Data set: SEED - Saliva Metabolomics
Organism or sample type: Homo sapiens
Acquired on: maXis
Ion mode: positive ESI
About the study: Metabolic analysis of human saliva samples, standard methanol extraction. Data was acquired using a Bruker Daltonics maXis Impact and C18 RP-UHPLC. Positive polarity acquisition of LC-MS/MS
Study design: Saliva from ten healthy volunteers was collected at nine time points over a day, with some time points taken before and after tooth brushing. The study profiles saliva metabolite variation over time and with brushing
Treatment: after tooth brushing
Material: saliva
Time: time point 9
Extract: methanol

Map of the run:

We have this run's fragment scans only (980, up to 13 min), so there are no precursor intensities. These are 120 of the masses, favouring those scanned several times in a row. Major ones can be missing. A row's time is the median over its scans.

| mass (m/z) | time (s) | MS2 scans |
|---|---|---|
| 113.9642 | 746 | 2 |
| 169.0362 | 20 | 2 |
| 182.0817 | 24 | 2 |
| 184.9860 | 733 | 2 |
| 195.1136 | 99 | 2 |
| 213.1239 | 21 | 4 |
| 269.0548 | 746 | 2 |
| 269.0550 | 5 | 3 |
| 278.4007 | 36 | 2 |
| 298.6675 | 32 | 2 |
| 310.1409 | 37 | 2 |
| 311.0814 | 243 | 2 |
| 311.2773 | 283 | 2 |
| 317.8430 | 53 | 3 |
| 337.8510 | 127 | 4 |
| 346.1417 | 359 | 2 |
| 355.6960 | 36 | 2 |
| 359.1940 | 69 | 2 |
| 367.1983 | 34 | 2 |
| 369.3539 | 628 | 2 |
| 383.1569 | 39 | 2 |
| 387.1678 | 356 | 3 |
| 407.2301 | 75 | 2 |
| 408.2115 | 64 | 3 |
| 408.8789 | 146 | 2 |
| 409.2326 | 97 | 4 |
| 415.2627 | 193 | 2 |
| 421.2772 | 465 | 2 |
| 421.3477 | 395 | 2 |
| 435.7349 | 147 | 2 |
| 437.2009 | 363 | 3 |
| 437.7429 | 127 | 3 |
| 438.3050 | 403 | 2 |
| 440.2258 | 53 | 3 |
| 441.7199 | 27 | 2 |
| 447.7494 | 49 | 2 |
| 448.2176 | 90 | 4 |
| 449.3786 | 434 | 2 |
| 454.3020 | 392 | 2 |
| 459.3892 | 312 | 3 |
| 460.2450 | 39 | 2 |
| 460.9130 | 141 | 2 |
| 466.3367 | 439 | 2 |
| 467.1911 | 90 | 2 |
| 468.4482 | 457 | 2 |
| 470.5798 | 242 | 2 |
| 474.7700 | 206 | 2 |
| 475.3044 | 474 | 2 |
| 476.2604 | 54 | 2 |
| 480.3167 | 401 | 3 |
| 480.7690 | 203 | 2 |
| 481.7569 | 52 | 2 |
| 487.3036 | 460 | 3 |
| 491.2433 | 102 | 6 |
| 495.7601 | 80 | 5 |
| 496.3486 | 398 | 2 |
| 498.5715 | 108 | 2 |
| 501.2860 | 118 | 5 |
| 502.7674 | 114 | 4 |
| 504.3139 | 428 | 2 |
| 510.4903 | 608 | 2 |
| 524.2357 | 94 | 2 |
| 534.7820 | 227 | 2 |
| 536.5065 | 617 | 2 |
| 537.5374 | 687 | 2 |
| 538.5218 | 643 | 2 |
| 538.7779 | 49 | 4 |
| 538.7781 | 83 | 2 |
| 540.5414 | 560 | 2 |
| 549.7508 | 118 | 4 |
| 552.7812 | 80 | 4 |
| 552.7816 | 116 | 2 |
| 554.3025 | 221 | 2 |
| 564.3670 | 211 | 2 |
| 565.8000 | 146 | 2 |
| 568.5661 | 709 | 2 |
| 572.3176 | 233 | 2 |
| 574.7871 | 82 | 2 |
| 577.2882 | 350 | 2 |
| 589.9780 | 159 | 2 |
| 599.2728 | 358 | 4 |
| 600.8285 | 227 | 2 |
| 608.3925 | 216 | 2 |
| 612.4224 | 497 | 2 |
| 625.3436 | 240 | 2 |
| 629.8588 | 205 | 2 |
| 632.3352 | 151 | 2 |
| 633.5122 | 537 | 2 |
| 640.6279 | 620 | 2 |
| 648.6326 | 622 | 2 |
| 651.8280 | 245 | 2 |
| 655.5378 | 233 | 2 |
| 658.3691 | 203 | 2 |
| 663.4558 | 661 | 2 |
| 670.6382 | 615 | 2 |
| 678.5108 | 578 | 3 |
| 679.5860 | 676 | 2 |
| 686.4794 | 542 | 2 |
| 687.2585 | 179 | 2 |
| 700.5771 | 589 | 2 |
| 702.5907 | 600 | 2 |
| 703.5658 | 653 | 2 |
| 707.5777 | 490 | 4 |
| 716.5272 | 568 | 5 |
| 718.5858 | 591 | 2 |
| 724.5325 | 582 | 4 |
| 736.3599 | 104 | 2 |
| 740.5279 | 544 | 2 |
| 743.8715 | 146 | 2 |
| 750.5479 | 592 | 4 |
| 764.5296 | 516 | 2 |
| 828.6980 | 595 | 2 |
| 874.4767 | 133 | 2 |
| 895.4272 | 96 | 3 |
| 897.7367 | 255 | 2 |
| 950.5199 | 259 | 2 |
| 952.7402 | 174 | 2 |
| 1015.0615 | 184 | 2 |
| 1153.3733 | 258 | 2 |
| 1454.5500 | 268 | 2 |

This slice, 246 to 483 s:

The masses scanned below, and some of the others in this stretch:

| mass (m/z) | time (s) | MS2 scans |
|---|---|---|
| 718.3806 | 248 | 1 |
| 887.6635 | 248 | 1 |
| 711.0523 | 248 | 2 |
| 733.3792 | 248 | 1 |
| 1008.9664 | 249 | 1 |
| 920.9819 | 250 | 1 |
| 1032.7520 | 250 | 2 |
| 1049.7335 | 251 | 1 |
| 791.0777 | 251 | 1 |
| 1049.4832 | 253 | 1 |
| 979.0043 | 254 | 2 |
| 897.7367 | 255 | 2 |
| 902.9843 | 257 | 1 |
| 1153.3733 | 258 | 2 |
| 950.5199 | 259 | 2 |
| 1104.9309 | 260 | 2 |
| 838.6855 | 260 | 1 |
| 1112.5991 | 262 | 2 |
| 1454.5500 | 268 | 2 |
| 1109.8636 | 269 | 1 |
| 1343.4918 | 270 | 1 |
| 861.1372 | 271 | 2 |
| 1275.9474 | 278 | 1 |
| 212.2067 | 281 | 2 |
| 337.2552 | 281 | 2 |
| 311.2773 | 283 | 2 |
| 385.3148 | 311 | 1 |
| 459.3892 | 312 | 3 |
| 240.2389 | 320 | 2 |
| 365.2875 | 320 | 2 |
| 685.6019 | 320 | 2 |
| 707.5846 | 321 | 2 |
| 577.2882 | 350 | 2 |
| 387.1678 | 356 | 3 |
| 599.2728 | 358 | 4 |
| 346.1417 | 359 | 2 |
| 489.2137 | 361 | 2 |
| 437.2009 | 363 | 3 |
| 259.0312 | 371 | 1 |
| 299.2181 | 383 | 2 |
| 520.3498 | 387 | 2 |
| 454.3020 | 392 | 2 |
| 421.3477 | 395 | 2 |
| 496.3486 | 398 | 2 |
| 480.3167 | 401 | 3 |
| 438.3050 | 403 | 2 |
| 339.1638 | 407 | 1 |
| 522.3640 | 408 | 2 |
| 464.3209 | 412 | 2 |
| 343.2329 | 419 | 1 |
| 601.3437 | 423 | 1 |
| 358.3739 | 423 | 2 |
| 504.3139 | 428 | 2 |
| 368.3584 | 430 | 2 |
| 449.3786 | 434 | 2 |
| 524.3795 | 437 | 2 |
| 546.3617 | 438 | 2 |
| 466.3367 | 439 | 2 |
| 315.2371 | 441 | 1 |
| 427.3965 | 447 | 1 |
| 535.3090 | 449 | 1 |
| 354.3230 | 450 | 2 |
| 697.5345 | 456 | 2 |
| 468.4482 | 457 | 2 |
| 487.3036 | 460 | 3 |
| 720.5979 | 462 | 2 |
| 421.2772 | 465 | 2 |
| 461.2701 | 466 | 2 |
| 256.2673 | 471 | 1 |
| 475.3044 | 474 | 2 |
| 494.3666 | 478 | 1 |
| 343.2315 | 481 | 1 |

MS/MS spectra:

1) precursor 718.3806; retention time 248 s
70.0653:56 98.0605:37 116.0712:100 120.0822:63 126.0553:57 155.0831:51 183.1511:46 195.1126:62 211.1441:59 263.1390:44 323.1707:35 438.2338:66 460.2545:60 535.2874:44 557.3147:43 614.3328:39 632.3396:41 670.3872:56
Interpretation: By mass alone: 116.0712 C5H10NO2+, 70.0653 C4H8N+. No confident formula. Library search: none.

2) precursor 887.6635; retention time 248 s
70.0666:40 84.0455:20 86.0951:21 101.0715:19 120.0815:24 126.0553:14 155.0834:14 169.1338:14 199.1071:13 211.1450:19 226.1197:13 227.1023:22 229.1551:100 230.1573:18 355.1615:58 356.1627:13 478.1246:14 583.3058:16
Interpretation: By mass alone: 101.0715 C4H9N2O+, 86.0951 C5H12N+, 84.0455 C4H6NO+, 70.0666 C4H8N+. No confident formula. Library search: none.

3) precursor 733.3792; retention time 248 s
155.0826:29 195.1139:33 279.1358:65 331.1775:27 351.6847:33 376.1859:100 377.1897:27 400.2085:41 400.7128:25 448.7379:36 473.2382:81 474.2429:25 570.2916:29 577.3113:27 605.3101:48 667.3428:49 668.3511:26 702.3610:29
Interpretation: No confident formula. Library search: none.

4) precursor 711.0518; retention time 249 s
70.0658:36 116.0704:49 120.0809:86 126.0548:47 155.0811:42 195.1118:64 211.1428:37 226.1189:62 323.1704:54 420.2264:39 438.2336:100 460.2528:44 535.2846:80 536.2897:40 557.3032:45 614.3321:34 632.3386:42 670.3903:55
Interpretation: By mass alone: 116.0704 C5H10NO2+, 70.0658 C4H8N+. No confident formula. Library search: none.

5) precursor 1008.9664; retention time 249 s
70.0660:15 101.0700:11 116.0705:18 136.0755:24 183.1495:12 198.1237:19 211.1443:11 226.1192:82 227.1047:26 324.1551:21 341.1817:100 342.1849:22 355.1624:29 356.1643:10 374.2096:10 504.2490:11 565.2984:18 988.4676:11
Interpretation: By mass alone: 116.0705 C5H10NO2+, 101.0700 C4H9N2O+, 70.0660 C4H8N+. No confident formula. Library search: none.

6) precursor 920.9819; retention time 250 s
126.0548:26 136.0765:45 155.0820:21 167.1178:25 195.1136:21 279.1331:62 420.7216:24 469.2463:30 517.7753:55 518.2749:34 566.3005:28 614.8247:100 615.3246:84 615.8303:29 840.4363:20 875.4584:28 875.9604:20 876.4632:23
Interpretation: Precursor loses CH3NO to 875.9604. No confident formula. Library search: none.

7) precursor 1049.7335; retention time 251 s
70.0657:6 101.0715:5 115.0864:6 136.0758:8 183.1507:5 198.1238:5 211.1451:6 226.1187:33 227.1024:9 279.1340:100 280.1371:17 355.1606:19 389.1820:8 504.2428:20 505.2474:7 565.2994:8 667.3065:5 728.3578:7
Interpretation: By mass alone: 115.0864 C5H11N2O+, 101.0715 C4H9N2O+, 70.0657 C4H8N+. No confident formula. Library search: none.

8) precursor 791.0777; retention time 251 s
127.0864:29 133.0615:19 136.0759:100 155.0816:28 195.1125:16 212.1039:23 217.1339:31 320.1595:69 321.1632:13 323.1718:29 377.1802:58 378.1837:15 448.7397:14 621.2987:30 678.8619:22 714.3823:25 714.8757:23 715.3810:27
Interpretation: No confident formula. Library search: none.

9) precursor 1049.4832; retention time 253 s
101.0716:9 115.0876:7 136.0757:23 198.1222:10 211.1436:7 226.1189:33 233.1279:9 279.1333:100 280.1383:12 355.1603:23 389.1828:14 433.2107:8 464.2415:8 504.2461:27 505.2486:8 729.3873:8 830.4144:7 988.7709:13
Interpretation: By mass alone: 115.0876 C5H11N2O+, 101.0716 C4H9N2O+. No confident formula. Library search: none.

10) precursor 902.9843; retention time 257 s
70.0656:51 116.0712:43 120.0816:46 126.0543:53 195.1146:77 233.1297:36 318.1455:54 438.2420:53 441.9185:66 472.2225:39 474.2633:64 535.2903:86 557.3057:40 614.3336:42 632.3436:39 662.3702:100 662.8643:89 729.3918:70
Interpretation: By mass alone: 116.0712 C5H10NO2+, 70.0656 C4H8N+. No confident formula. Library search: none.

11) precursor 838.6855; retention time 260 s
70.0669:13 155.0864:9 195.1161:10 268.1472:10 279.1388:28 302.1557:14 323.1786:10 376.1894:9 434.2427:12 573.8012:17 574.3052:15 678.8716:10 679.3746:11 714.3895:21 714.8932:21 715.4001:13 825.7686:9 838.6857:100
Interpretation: By mass alone: 70.0669 C4H8N+. No confident formula. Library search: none.

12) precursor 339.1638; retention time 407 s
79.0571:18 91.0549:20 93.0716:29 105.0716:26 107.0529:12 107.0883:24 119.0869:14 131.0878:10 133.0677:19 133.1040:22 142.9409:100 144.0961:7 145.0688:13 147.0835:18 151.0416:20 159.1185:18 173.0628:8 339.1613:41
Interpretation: By mass alone: 93.0716 C7H9+. No confident formula. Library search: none.

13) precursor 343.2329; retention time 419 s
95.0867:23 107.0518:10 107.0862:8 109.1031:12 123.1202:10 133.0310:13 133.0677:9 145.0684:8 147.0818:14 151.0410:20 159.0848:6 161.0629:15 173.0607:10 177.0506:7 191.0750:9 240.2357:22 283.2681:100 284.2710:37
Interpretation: By mass alone: 109.1031 C8H13+, 95.0867 C7H11+. No confident formula. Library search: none.

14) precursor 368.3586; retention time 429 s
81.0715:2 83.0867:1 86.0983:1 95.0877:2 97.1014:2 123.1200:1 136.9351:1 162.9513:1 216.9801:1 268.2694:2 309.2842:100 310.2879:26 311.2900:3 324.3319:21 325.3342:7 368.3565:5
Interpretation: Ion C23H46NO2+, likely [M]+ of C23H46NO2; structure open. Some main peaks are unassigned, so the spectrum may be mixed.

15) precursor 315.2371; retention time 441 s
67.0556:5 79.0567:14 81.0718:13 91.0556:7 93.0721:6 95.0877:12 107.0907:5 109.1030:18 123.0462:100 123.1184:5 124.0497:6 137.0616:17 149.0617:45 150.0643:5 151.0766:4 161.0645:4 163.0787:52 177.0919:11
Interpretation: By mass alone: 109.1030 C8H13+, 95.0877 C7H11+, 93.0721 C7H9+, 81.0718 C6H9+, 67.0556 C5H7+. Tentative formulas, best first: C18H35O2S+, score 0.33. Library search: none.

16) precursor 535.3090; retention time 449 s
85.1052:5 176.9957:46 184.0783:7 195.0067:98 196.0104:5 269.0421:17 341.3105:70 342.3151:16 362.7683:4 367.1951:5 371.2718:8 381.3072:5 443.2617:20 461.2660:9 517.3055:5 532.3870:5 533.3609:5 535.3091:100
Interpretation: Probably LPG 18:0, C24H49O9P, as [M+Na]+. Estimated probability 0.88.
Peak formulas, by exact mass:
  535.3091 C24H49NaO9P+ precursor
  341.3105 C21H41O3+

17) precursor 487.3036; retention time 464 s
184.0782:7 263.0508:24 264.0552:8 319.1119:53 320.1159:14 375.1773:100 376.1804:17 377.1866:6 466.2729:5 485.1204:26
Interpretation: Tentatively CC(C)(C)c1cc2c(c(C(C)(C)C)c1)OP(=O)(O)Oc1c(cc(C(C)(C)C)cc1C(C)(C)C)C2 (C29H43O4P, [M+H]+). Estimated probability 0.58. Class: Organic phosphoric acids and derivatives.
Candidates for C29H43O4P [M+H]+, with the chance of each:
  CC(C)(C)c1cc2c(c(C(C)(C)C)c1)OP(=O)(O)Oc1c(cc(C(C)(C)C)cc1C(C)(C)C)C2, p=0.58
  other, p=0.42
Peak formulas, by exact mass:
  375.1773 C21H28O4P+
  319.1119 C17H20O4P+

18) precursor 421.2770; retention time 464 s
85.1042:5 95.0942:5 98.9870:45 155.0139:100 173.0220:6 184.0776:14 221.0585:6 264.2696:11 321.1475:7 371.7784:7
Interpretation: Best ion formula, uncertain: C21H42O6P+. This scan alone may not settle the call.

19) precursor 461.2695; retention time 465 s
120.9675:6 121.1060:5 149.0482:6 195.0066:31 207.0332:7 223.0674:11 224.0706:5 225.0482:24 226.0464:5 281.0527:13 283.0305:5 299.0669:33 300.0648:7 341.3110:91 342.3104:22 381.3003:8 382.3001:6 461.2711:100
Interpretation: Composition C21H43NaO7P+; not identified further.

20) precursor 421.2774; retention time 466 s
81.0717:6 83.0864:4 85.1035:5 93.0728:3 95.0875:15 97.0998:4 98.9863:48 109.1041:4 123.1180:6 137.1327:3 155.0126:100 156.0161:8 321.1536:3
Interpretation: Best ion formula, uncertain: C21H42O6P+. This scan alone may not settle the call.

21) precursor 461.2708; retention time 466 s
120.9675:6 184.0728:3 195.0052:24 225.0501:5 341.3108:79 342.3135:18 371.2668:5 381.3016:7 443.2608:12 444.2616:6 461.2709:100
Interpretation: Composition C21H43NaO7P+; not identified further.

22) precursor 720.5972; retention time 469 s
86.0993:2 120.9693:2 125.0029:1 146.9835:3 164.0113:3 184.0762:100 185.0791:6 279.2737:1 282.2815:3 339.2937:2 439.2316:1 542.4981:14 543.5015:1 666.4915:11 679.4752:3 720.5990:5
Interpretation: Probably PC O-32:0, C40H82NO7P, as [M+H]+. Estimated probability 0.89.

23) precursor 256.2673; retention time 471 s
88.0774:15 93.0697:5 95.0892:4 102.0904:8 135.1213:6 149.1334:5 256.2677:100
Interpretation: Best ion formula, uncertain: C16H34NO+. This scan alone may not settle the call. Estimated probability 0.83.
Candidates for C16H33NO [M+H]+, with the chance of each:
  Palmitamide, CCCCCCCCCCCCCCCC(N)=O, p=0.20
  other, p=0.80
Peak formulas, by exact mass:
  256.2677 C16H34NO+ precursor
  102.0904 C5H12NO+
  93.0697 C7H9+
  88.0774 C4H10NO+

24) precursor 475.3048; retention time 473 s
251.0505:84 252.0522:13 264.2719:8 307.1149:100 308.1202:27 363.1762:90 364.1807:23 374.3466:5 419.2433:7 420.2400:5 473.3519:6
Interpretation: Ion C28H44O4P+, likely [M+H]+ of C28H43O4P; structure open.

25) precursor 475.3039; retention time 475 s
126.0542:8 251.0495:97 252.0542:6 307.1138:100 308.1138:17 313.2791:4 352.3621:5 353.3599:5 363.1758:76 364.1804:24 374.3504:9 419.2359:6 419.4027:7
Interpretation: Ion C28H44O4P+, likely [M+H]+ of C28H43O4P; structure open. Estimated probability 0.89. Class: Organic phosphoric acids and derivatives.
Peak formulas, by exact mass:
  419.2359 C24H36O4P+ (loss of C4H8)
  363.1758 C20H28O4P+
  307.1138 C16H20O4P+

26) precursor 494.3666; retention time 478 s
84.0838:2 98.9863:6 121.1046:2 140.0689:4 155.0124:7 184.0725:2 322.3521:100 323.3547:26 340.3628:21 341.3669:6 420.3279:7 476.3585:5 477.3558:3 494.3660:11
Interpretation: Probably LPE O-20:1, C25H52NO6P, as [M+H]+. This scan alone may not settle the call. Estimated probability 0.85.
Peak formulas, by exact mass:
  494.3660 C25H53NO6P+ precursor
  420.3279 C22H47NO4P+ (loss of C3H6O2)
  340.3628 C22H46NO+
  322.3521 C22H44N+
  98.9863 H4O4P+

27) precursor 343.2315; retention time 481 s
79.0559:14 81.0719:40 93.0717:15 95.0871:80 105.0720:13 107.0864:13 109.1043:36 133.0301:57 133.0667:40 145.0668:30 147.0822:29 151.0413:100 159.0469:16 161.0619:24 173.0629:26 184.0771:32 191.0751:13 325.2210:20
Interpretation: Precursor loses H2O to 325.2210. By mass alone: 107.0864 C8H11+, 95.0871 C7H11+, 93.0717 C7H9+, 81.0719 C6H9+, 79.0559 C6H7+. Tentative formulas, best first: C19H35O3S+, score 0.39. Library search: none.

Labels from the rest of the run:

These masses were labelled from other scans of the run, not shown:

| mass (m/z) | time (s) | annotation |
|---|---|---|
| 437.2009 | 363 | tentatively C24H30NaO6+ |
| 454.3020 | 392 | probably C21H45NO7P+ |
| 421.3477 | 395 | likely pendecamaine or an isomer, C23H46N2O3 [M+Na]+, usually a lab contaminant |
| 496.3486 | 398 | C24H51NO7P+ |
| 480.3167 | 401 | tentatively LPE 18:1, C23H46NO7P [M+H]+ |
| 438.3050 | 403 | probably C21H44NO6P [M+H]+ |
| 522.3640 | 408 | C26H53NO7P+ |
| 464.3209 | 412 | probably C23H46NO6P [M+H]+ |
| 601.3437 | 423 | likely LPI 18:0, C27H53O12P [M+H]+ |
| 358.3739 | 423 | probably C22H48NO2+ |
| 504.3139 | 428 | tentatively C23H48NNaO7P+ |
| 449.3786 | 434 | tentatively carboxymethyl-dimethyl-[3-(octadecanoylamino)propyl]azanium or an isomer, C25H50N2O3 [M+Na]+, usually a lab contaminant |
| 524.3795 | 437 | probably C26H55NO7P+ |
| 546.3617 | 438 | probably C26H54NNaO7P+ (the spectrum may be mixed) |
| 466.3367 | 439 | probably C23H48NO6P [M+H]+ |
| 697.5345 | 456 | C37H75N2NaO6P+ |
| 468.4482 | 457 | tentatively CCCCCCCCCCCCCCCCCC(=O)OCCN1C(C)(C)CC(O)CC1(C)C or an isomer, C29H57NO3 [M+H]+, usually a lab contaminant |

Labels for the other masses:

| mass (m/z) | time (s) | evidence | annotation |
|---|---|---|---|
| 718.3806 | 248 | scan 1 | unlabelled |
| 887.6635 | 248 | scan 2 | unlabelled |
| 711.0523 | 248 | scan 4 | unlabelled |
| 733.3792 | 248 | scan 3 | unlabelled |
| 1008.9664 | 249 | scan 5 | unlabelled |
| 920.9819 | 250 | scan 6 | unlabelled |
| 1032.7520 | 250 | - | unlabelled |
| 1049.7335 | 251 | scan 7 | unlabelled |
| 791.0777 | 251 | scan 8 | unlabelled |
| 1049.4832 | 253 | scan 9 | unlabelled |
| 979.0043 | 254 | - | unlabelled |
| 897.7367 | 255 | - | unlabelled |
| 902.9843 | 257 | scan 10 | unlabelled |
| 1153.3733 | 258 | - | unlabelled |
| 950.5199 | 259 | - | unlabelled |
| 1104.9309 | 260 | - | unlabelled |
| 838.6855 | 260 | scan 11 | unlabelled |
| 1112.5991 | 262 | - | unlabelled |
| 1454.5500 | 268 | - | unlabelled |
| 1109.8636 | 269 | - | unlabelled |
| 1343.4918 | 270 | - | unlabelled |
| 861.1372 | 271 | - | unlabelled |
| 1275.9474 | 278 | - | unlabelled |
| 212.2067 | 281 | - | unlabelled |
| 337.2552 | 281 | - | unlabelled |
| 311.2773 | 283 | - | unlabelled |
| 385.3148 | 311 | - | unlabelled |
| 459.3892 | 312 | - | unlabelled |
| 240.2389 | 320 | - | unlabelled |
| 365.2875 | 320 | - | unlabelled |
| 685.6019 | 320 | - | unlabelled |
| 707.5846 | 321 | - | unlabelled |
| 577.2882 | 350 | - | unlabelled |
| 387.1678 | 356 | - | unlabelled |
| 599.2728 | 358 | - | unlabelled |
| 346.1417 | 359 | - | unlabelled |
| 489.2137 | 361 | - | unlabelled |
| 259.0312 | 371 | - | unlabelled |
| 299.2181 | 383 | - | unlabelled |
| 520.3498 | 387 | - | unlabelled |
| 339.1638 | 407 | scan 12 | unlabelled |
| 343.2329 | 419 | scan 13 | unlabelled |
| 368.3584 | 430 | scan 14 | probably C23H46NO2 [M]+ (the spectrum may be mixed) |
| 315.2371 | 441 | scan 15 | unlabelled |
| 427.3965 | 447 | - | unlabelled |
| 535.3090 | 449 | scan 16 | likely LPG 18:0, C24H49O9P [M+Na]+ |
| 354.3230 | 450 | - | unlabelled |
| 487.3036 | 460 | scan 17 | tentatively CC(C)(C)c1cc2c(c(C(C)(C)C)c1)OP(=O)(O)Oc1c(cc(C(C)(C)C)cc1C(C)(C)C)C2, C29H43O4P [M+H]+, usually a lab contaminant |
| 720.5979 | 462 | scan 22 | likely PC O-32:0, C40H82NO7P [M+H]+ |
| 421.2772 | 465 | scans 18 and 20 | tentatively C21H42O6P+ |
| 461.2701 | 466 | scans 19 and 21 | probably C21H43NaO7P+ |
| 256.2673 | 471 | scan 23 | tentatively C16H34NO+ |
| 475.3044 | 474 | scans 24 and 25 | probably C28H43O4P [M+H]+ |
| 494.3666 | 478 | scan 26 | likely LPE O-20:1, C25H52NO6P [M+H]+ |
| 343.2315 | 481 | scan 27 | unlabelled |